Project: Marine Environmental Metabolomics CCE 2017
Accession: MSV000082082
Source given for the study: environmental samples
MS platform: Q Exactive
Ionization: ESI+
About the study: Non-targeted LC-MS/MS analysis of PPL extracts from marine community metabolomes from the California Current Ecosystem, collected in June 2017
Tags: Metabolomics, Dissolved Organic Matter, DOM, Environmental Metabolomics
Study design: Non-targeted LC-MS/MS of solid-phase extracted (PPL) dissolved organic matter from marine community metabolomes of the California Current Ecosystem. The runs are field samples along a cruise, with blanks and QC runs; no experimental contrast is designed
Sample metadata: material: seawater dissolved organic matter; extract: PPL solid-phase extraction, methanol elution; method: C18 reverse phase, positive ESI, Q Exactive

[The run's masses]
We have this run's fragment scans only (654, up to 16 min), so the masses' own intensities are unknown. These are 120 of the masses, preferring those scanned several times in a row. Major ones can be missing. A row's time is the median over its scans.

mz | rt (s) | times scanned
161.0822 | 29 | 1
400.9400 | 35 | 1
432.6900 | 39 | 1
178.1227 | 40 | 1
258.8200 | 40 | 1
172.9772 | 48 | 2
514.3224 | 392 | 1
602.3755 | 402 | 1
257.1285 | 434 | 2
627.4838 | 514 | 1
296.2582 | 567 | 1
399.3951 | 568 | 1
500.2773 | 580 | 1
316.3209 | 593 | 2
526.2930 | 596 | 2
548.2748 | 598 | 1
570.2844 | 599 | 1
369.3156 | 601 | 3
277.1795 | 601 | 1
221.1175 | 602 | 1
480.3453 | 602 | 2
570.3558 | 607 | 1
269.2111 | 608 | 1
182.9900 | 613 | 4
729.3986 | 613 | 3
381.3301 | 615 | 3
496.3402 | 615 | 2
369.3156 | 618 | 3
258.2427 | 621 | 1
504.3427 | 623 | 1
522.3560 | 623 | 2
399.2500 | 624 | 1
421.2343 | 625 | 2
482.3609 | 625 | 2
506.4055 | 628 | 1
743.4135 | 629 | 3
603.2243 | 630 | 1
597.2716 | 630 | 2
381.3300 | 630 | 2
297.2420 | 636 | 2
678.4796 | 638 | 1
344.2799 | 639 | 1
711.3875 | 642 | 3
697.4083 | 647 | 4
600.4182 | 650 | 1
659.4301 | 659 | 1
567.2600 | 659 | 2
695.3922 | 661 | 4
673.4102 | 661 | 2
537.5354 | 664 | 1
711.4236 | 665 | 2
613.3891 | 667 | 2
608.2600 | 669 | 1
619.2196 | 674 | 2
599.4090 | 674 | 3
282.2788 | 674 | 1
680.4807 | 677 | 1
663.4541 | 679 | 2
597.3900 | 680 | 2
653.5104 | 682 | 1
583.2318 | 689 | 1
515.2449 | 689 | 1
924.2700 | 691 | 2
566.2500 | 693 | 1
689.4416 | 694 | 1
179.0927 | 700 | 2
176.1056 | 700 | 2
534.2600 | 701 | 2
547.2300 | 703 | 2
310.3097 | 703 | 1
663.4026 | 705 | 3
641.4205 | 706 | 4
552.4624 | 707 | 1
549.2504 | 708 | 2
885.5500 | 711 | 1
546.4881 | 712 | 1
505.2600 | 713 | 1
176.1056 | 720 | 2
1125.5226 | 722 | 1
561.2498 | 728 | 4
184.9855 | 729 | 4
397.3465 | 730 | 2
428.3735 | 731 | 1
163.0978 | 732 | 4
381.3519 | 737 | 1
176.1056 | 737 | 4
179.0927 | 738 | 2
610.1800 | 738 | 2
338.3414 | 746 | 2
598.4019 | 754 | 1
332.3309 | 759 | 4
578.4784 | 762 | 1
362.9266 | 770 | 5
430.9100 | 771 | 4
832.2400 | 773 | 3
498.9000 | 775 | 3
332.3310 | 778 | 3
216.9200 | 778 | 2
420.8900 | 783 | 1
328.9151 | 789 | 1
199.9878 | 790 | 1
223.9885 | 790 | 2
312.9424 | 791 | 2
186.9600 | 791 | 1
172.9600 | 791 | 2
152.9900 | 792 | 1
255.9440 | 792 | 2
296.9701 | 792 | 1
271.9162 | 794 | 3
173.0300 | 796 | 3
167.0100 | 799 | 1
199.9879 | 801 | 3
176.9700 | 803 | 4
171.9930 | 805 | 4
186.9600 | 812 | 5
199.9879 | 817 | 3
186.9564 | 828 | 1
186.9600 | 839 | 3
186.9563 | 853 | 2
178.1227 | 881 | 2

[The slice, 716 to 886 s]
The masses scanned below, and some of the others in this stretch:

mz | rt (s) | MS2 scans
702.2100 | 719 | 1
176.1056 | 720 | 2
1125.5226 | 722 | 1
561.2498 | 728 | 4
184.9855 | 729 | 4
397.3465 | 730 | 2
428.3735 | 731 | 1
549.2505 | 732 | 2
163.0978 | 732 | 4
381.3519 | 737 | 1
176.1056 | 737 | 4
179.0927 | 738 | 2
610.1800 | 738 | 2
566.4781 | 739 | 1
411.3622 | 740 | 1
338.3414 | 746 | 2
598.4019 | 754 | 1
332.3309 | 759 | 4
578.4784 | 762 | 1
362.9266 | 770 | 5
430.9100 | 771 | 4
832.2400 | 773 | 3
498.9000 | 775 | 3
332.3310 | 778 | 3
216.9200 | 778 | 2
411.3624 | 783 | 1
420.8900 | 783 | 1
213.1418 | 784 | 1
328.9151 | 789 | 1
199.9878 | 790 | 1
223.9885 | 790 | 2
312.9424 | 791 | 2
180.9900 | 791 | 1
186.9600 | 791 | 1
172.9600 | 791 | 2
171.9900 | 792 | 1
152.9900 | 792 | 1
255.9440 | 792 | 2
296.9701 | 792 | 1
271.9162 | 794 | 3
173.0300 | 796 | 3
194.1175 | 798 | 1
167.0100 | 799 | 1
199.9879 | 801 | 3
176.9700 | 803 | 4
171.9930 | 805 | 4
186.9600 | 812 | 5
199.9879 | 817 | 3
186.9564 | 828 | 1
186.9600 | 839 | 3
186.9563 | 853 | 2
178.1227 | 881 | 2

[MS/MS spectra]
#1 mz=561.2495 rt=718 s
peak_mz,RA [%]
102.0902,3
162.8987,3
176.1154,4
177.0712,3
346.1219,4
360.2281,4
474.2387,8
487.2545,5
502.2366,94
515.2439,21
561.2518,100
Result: Best ion formula, uncertain: C34H33N4O4+. A better scan would help confirm this.
Peak assignments:
561.2518 = C34H33N4O4+ precursor
515.2439 = C33H31N4O2+ loss of CH2O2

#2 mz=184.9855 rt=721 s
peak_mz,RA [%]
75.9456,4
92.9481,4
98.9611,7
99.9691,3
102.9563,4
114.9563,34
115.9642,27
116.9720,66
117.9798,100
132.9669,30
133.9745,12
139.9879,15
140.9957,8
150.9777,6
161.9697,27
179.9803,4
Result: Likely inorganic or metal-containing ion.

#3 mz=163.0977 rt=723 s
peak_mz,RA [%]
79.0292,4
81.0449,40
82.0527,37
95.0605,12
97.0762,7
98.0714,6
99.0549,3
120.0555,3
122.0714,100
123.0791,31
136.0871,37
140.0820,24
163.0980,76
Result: The ion is C8H11N4+.
Peak assignments:
163.0980 = C8H11N4+ precursor
136.0871 = C7H10N3+ loss of HCN
123.0791 = C6H9N3+•
122.0714 = C6H8N3+ loss of C2H3N
98.0714 = C4H8N3+ loss of C4H3N
97.0762 = C5H9N2+ loss of C3H2N2
95.0605 = C5H7N2+ loss of C3H4N2
81.0449 = C4H5N2+ loss of C4H6N2

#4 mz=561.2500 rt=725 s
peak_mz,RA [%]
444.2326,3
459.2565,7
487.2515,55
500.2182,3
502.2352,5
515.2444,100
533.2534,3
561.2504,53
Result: Best ion formula, uncertain: C34H33N4O4+.
Peak assignments:
561.2504 = C34H33N4O4+ precursor
515.2444 = C33H31N4O2+ loss of CH2O2

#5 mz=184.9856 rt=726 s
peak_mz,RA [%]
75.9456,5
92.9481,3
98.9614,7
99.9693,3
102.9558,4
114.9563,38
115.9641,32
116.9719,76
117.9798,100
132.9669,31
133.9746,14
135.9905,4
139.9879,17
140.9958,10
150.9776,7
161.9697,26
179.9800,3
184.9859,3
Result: Likely inorganic or metal-containing ion.

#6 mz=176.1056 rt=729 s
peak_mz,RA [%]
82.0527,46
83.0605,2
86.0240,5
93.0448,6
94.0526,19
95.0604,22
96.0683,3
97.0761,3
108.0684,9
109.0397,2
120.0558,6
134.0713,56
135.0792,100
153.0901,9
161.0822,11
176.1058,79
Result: Fragments with one fitting formula: 161.0822 C8H9N4+, 134.0713 C7H8N3+, 120.0558 C6H6N3+. No confident formula. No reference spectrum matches.

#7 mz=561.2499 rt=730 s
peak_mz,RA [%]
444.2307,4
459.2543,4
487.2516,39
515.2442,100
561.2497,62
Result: Best ion formula, uncertain: C34H33N4O4+.
Peak assignments:
561.2497 = C34H33N4O4+ precursor
515.2442 = C33H31N4O2+ loss of CH2O2

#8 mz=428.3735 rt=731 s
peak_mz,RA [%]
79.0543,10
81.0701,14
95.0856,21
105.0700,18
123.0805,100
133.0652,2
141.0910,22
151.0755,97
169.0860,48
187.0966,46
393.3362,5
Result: The ion is C25H50NO4+.
Peak assignments:
393.3362 = C25H45O3+ loss of H2O + NH3
187.0966 = C9H15O4+
169.0860 = C9H13O3+
151.0755 = C9H11O2+
141.0910 = C8H13O2+
123.0805 = C8H11O+
105.0700 = C8H9+
95.0856 = C7H11+
81.0701 = C6H9+
79.0543 = C6H7+

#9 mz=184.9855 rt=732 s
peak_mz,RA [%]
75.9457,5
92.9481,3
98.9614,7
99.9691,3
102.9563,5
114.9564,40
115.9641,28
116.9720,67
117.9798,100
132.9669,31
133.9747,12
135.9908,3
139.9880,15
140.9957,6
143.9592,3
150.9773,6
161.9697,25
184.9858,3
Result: Likely inorganic or metal-containing ion.

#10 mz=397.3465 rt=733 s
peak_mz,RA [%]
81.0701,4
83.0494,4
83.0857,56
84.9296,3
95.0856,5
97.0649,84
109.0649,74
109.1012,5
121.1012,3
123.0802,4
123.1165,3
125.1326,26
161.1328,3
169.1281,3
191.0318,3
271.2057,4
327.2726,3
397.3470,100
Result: The ion is C28H45O+.
Peak assignments:
397.3470 = C28H45O+ precursor
271.2057 = C19H27O+ loss of C9H18
125.1326 = C9H17+
123.0802 = C8H11O+
109.1012 = C8H13+
109.0649 = C7H9O+
97.0649 = C6H9O+
95.0856 = C7H11+
83.0857 = C6H11+
83.0494 = C5H7O+
81.0701 = C6H9+

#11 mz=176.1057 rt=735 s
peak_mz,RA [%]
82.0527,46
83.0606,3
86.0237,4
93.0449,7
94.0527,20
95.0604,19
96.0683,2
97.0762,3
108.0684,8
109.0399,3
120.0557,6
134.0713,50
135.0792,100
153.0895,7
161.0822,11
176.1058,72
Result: Fragments with one fitting formula: 161.0822 C8H9N4+, 134.0713 C7H8N3+, 120.0557 C6H6N3+. No confident formula. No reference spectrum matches.

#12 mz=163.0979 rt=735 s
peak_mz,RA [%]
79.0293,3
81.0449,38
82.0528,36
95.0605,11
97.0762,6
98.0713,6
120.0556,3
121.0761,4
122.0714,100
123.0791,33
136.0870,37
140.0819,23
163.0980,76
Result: The ion is C8H11N4+.
Peak assignments:
163.0980 = C8H11N4+ precursor
136.0870 = C7H10N3+ loss of HCN
123.0791 = C6H9N3+•
122.0714 = C6H8N3+ loss of C2H3N
98.0713 = C4H8N3+ loss of C4H3N
97.0762 = C5H9N2+ loss of C3H2N2
95.0605 = C5H7N2+ loss of C3H4N2
81.0449 = C4H5N2+ loss of C4H6N2

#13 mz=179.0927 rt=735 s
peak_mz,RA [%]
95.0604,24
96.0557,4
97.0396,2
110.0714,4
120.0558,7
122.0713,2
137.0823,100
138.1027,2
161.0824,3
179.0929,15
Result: The ion is C8H11N4O+.
Peak assignments:
179.0929 = C8H11N4O+ precursor
137.0823 = C6H9N4+ loss of C2H2O
120.0558 = C6H6N3+ loss of C2H5NO
95.0604 = C5H7N2+ loss of C3H4N2O

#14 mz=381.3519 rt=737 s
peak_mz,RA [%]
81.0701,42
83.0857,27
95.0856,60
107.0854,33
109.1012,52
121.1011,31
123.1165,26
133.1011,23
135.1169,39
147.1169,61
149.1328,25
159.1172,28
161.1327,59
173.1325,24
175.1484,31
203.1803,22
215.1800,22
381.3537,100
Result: The ion is C28H45+.
Peak assignments:
381.3537 = C28H45+ precursor
215.1800 = C16H23+ loss of C12H22
203.1803 = C15H23+ loss of C13H22
175.1484 = C13H19+
173.1325 = C13H17+
161.1327 = C12H17+
159.1172 = C12H15+
149.1328 = C11H17+
147.1169 = C11H15+
135.1169 = C10H15+
133.1011 = C10H13+
123.1165 = C9H15+
121.1011 = C9H13+
109.1012 = C8H13+
107.0854 = C8H11+
95.0856 = C7H11+
83.0857 = C6H11+
81.0701 = C6H9+

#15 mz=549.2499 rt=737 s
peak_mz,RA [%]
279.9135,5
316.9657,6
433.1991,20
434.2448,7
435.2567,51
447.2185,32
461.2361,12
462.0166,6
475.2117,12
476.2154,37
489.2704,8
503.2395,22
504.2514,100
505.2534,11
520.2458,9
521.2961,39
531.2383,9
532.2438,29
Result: Best ion formula, uncertain: C33H33N4O4+.
Candidates for C33H32N4O4 [M+H]+, with the chance of each:
C=Cc1c(C)c2cc3nc4c5c6nc(cc7[nH]c(cc1[nH]2)c(C)c7CC)C(C)=C6C(=O)OC5(O)C(=O)CCC4C3C (0.29)
C=Cc1c(C)c2cc3[nH]c(cc4nc(cc5nc(cc1[nH]2)C(C)=C5CC(=O)O)C(CCC(=O)O)=C4C)c(C)c3C=C (0.06)
C=CC1=C(C)c2cc3[nH]c(cc4cc(CCC(=O)O)c(cc5nc(cc1n2)C(C)=C5CCC(=O)O)[nH]4)c(C)c3C=C (0.05)
not listed (0.60)
Peak assignments:
531.2383 = C33H31N4O3+ loss of H2O
504.2514 = C32H32N4O2+•
475.2117 = C30H27N4O2+ loss of C3H6O2
461.2361 = C32H31NO2+•
447.2185 = C29H27N4O+ loss of C4H6O3
435.2567 = C31H33NO+•
433.1991 = C25H27N3O4+•

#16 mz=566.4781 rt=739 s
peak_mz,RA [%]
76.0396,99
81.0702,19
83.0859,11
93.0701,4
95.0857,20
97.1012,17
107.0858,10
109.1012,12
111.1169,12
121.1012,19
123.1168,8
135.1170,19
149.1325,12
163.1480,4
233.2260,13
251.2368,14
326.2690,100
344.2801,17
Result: The ion is C34H64NO5+.
Peak assignments:
344.2801 = C19H38NO4+
326.2690 = C19H36NO3+
251.2368 = C17H31O+
233.2260 = C17H29+
163.1480 = C12H19+
149.1325 = C11H17+
135.1170 = C10H15+
123.1168 = C9H15+
121.1012 = C9H13+
111.1169 = C8H15+
109.1012 = C8H13+
107.0858 = C8H11+
97.1012 = C7H13+
95.0857 = C7H11+
93.0701 = C7H9+
83.0859 = C6H11+
81.0702 = C6H9+
76.0396 = C2H6NO2+

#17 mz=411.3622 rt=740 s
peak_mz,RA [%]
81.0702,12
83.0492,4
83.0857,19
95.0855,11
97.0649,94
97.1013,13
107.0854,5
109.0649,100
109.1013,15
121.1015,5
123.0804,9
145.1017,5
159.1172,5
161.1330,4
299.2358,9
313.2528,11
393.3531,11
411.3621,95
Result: C29H47O+; most likely C29H46O as [M+H]+. No structure assigned.
Candidates for C29H46O [M+H]+, with the chance of each:
Stigmasta-4,22-dien-3-one, CCC(C=CC(C)C1CCC2C3CCC4=CC(=O)CCC4(C)C3CCC12C)C(C)C (0.21)
C=C(CCC(C)C1CCC2C3CCC4=CC(=O)CCC4(C)C3CCC12C)C(C)CC (0.03)
not listed (0.76)
Peak assignments:
411.3621 = C29H47O+ precursor
393.3531 = C29H45+ loss of H2O
313.2528 = C22H33O+ loss of C7H14
161.1330 = C12H17+
159.1172 = C12H15+
145.1017 = C11H13+
123.0804 = C8H11O+
121.1015 = C9H13+
109.1013 = C8H13+
109.0649 = C7H9O+
107.0854 = C8H11+
97.1013 = C7H13+
97.0649 = C6H9O+
95.0855 = C7H11+
83.0857 = C6H11+
83.0492 = C5H7O+
81.0702 = C6H9+

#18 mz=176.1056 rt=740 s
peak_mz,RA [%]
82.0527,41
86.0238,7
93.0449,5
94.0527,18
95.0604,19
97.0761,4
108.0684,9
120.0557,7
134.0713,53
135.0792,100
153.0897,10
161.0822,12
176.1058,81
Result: Fragments with one fitting formula: 161.0822 C8H9N4+, 134.0713 C7H8N3+, 120.0557 C6H6N3+. No confident formula. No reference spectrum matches.

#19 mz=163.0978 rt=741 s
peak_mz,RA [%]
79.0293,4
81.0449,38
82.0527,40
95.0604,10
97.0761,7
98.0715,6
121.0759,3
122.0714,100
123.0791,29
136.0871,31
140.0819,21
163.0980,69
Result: The ion is C8H11N4+.
Peak assignments:
163.0980 = C8H11N4+ precursor
136.0871 = C7H10N3+ loss of HCN
123.0791 = C6H9N3+•
122.0714 = C6H8N3+ loss of C2H3N
98.0715 = C4H8N3+ loss of C4H3N
97.0761 = C5H9N2+ loss of C3H2N2
95.0604 = C5H7N2+ loss of C3H4N2
81.0449 = C4H5N2+ loss of C4H6N2

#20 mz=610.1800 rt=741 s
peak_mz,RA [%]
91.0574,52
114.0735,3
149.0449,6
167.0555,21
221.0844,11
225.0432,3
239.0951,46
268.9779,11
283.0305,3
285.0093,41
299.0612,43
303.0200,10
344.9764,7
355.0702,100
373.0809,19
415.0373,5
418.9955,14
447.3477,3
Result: Likely siloxane background ion.

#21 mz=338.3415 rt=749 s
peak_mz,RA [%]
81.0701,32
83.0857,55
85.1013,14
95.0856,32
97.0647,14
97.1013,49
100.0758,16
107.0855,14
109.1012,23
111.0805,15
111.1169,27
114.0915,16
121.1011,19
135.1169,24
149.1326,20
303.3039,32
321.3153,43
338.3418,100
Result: C22H44NO+; most likely C22H43NO as [M+H]+. No structure assigned. Likely class: Fatty Acyls.
Peak assignments:
338.3418 = C22H44NO+ precursor
321.3153 = C22H41O+ loss of NH3
303.3039 = C22H39+ loss of H2O + NH3
149.1326 = C11H17+
135.1169 = C10H15+
121.1011 = C9H13+
114.0915 = C6H12NO+
111.1169 = C8H15+
111.0805 = C7H11O+
109.1012 = C8H13+
107.0855 = C8H11+
100.0758 = C5H10NO+
97.1013 = C7H13+
97.0647 = C6H9O+
95.0856 = C7H11+
85.1013 = C6H13+
83.0857 = C6H11+
81.0701 = C6H9+

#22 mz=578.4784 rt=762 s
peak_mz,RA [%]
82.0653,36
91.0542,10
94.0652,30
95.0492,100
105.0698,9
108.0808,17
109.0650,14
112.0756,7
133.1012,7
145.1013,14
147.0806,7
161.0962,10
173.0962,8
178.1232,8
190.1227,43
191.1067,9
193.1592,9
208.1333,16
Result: Formula only (level 4): ion C35H64NO5+; adduct uncertain.
Peak assignments:
208.1333 = C12H18NO2+
193.1592 = C13H21O+
191.1067 = C12H15O2+
190.1227 = C12H16NO+
178.1232 = C11H16NO+
173.0962 = C12H13O+
161.0962 = C11H13O+
147.0806 = C10H11O+
145.1013 = C11H13+
133.1012 = C10H13+
112.0756 = C6H10NO+
109.0650 = C7H9O+
108.0808 = C7H10N+
105.0698 = C8H9+
95.0492 = C6H7O+
94.0652 = C6H8N+
91.0542 = C7H7+
82.0653 = C5H8N+

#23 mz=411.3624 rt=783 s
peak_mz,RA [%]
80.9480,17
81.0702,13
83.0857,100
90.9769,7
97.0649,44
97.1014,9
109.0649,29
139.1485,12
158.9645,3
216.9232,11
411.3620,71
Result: The ion is C29H47O+.
Peak assignments:
411.3620 = C29H47O+ precursor
139.1485 = C10H19+
109.0649 = C7H9O+
97.1014 = C7H13+
97.0649 = C6H9O+
83.0857 = C6H11+
81.0702 = C6H9+

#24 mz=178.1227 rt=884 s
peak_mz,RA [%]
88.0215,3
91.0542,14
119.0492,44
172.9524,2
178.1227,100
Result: The ion is C11H16NO+.
Candidates for C11H16NO [M]+, with the chance of each:
trimethyl(phenacyl)azanium, C[N+](C)(C)CC(=O)c1ccccc1 (0.51)
not listed (0.49)
Peak assignments:
178.1227 = C11H16NO+ precursor
119.0492 = C8H7O+ loss of C3H9N
91.0542 = C7H7+ loss of C4H9NO

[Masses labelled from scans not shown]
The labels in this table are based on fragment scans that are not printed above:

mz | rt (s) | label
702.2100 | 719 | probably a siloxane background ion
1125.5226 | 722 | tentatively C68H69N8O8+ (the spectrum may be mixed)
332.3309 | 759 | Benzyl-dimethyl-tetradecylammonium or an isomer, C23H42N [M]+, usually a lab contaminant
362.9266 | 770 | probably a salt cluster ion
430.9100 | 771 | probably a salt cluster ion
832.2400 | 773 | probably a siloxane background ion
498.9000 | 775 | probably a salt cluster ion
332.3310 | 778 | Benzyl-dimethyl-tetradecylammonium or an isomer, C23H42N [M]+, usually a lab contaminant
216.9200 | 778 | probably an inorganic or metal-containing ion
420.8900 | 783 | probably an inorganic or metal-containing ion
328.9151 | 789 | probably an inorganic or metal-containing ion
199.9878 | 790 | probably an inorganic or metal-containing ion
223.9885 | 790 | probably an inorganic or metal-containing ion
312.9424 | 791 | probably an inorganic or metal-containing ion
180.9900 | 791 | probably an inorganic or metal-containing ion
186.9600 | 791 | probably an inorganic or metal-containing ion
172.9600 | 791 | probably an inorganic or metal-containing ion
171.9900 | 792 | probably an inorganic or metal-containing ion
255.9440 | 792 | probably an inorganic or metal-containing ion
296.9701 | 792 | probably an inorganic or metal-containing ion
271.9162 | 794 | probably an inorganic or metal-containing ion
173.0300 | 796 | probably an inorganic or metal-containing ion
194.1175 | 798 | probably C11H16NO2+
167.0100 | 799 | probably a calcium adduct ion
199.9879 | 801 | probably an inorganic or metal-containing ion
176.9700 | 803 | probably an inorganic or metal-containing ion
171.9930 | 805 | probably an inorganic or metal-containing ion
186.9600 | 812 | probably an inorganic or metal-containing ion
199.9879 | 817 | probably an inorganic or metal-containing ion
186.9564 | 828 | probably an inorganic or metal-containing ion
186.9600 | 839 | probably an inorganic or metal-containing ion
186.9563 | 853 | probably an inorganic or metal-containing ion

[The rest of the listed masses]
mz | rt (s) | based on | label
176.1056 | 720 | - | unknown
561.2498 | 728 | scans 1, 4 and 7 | tentatively C34H33N4O4+
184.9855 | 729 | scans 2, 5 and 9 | probably an inorganic or metal-containing ion
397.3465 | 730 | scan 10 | C28H45O+
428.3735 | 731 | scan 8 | C25H50NO4+
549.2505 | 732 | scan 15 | tentatively C33H33N4O4+
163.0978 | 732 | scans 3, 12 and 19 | C8H11N4+
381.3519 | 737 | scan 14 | C28H45+
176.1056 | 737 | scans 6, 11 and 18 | unknown
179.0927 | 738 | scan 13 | C8H11N4O+
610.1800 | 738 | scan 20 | probably a siloxane background ion
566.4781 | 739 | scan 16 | C34H64NO5+
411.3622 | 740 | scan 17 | probably C29H46O [M+H]+
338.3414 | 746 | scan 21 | probably C22H43NO [M+H]+
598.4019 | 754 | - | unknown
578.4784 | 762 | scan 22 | C35H64NO5+
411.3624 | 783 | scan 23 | C29H47O+
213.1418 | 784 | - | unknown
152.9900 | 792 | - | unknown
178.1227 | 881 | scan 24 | C11H16NO+